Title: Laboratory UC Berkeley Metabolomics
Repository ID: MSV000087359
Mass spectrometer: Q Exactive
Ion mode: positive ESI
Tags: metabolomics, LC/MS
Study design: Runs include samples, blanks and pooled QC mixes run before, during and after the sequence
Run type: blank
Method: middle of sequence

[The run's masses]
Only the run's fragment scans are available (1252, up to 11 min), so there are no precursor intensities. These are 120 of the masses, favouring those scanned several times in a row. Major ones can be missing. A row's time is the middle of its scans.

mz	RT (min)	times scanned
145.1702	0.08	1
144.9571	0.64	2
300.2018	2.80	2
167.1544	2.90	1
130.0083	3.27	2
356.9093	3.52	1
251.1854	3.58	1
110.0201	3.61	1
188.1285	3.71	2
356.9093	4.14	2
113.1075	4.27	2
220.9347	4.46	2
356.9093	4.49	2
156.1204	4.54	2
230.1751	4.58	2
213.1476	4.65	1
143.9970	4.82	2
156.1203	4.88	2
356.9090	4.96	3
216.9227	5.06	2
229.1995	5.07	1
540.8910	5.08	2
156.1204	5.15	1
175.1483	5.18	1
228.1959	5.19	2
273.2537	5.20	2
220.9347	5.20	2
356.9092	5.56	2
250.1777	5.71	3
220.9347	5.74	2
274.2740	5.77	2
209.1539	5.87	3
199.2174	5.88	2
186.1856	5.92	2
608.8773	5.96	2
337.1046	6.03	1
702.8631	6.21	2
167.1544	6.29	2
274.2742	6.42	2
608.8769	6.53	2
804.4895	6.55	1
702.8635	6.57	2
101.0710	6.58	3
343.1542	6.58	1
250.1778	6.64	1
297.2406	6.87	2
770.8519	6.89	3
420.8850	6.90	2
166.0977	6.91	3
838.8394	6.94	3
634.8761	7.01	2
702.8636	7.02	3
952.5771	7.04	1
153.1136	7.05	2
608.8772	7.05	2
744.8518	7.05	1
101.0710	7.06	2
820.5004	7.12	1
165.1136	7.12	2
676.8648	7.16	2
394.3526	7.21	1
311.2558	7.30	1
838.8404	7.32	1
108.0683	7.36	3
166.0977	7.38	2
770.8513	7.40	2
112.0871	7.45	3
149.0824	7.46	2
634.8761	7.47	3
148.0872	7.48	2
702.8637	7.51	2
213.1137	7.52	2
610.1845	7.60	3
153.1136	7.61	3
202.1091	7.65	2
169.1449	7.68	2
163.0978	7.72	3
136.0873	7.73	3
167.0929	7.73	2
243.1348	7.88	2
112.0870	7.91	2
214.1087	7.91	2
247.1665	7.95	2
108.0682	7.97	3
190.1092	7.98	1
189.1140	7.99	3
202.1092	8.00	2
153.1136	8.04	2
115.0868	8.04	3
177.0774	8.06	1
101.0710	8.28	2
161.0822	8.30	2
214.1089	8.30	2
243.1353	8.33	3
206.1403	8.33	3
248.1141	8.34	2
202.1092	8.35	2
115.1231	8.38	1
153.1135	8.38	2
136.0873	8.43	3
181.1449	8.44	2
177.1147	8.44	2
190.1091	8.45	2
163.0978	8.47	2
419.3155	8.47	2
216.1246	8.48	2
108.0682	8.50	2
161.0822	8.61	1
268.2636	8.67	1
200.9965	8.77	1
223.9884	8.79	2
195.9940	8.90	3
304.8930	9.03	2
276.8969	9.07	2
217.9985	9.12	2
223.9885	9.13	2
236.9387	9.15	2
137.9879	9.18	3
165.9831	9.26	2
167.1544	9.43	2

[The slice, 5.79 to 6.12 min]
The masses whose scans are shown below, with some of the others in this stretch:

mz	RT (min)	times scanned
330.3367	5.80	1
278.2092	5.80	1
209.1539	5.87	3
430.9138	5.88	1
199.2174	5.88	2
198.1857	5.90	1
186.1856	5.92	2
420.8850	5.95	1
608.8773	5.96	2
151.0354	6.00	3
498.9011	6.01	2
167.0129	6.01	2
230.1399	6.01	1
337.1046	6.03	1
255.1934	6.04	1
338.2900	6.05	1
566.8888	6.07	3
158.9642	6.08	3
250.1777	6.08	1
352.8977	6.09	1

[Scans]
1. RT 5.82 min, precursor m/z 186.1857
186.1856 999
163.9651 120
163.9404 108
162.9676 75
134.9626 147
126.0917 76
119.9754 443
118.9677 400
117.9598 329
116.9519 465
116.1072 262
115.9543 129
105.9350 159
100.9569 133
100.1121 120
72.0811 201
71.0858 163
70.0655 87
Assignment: Likely formula C11H23NO ([M+H]+, ion C11H24NO+). Some main peaks are unassigned, so the spectrum may be mixed.

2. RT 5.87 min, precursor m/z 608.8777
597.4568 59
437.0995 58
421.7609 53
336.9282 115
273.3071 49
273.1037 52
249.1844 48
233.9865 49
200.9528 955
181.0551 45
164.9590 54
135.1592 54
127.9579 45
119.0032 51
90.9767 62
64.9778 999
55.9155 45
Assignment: Reads as inorganic or metal-containing ion. Confidence 0.80.

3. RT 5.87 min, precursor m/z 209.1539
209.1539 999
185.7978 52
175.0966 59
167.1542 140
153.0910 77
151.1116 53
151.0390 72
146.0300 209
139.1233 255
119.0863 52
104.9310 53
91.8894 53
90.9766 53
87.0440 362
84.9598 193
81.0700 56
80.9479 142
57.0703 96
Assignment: Ion formula probably C13H21O2+. A better scan would help confirm this.

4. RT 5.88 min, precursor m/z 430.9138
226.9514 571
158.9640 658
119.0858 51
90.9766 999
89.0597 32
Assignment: Reads as salt cluster ion. Confidence 0.84.

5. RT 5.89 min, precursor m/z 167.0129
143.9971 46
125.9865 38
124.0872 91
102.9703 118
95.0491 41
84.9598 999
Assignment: Reads as inorganic or metal-containing ion. Confidence 0.80.

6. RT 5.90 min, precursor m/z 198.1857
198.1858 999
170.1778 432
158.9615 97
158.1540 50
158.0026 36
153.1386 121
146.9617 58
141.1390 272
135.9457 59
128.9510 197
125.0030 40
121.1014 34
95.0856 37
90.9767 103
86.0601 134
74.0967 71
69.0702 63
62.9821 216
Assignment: Ion formula probably C12H24NO+. This spectrum alone may not be enough to confirm it. Some main peaks are unassigned, so the spectrum may be mixed.

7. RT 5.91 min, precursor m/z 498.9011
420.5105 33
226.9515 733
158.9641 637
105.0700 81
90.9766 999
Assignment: Reads as salt cluster ion. Confidence 0.96.

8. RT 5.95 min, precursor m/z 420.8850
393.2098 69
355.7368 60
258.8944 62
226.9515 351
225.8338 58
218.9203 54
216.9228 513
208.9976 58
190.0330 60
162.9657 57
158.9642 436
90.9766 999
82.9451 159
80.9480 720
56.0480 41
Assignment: Reads as inorganic or metal-containing ion. Confidence 0.80.

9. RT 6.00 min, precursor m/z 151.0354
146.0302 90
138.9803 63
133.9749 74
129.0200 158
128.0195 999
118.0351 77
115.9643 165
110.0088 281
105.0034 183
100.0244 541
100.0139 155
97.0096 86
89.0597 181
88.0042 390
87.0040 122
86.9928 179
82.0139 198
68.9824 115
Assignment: Likely magnesium adduct ion: MgC5H7N2O2+. A better scan would help confirm this. Confidence 0.77.

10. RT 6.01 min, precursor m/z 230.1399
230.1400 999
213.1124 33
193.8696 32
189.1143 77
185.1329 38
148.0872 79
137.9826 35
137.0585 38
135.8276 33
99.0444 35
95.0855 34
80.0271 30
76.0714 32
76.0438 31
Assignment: The ion is C12H16N5+. A better scan would help confirm this.

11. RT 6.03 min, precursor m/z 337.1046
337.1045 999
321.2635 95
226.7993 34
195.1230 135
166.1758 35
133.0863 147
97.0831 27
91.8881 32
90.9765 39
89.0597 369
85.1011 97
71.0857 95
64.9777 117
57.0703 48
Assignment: [M+Na]+ of C18H18O5, probably Diethylene glycol dibenzoate, O=C(OCCOCCOC(=O)c1ccccc1)c1ccccc1. This ion alone may not settle the call. Confidence 0.79.
Peaks: 57.0703 C4H9+; 71.0857 C5H11+; 85.1011 C6H13+; 337.1045 C18H18NaO5+ (precursor)

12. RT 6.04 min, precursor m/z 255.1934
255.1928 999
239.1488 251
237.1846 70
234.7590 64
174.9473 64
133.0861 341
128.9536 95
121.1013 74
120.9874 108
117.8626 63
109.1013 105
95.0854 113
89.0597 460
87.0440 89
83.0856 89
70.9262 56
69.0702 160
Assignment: [M+Na]+ of C13H28O3; best candidate, uncertain: 2-(2-nonoxyethoxy)ethanol, CCCCCCCCCOCCOCCO. This ion alone may not settle the call. Confidence 0.52.
Peaks: 69.0702 C5H9+; 83.0856 C6H11+; 87.0440 C4H7O2+; 95.0854 C7H11+; 109.1013 C8H13+; 121.1013 C9H13+; 255.1928 C13H28NaO3+ (precursor)

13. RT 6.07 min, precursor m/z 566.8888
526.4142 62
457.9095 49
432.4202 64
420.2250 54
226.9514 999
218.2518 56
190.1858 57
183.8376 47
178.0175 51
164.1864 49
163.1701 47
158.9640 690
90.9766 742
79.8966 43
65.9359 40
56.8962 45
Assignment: Reads as salt cluster ion. Confidence 0.80.

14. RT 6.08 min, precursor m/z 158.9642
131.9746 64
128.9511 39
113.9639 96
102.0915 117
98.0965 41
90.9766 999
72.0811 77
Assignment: Reads as salt cluster ion. A better scan would help confirm this. Confidence 0.78.

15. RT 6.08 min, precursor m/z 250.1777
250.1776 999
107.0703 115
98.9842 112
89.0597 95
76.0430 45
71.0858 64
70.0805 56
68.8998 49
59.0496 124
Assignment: Ion formula probably C13H25NNaO2+. A better scan would help confirm this. Confidence 0.70.
Peaks: 59.0496 C3H7O+ (loss of C10H18NNaO); 71.0858 C5H11+ (loss of C8H14NNaO2); 250.1776 C13H25NNaO2+ (precursor)
Structure candidates for C13H25NO2 [M+Na]+, most likely first: Cyprodenate, CN(C)CCOC(=O)CCC1CCCCC1 0.15; something else 0.85

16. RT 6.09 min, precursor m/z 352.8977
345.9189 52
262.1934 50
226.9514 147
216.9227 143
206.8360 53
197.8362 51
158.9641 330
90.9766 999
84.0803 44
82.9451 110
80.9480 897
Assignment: Reads as inorganic or metal-containing ion. Confidence 0.80.

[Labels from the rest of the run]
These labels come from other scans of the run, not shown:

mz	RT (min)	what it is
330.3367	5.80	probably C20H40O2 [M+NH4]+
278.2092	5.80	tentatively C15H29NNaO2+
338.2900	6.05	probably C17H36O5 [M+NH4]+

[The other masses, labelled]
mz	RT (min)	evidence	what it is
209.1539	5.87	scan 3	tentatively C13H21O2+
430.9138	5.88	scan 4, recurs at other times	probably a salt cluster ion (perhaps background, or a peak's tail)
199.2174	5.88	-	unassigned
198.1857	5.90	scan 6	tentatively C12H24NO+ (the spectrum may be mixed)
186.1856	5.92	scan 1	probably C11H23NO [M+H]+ (the spectrum may be mixed)
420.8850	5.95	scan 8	probably an inorganic or metal-containing ion
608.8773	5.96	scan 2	probably an inorganic or metal-containing ion
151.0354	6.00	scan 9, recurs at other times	probably a magnesium adduct ion (perhaps background, or a peak's tail)
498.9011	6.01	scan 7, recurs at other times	probably a salt cluster ion (perhaps background, or a peak's tail)
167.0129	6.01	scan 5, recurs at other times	probably an inorganic or metal-containing ion (perhaps background, or a peak's tail)
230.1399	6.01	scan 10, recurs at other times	probably C12H16N5+ (perhaps background, or a peak's tail)
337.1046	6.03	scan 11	likely Diethylene glycol dibenzoate, C18H18O5 [M+Na]+, usually a lab contaminant
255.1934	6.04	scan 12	tentatively 2-(2-nonoxyethoxy)ethanol, C13H28O3 [M+Na]+, usually a lab contaminant
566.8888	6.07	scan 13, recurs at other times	probably a salt cluster ion (perhaps background, or a peak's tail)
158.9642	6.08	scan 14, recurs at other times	probably a salt cluster ion (perhaps background, or a peak's tail)
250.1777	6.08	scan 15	tentatively C13H25NNaO2+
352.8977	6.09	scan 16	probably an inorganic or metal-containing ion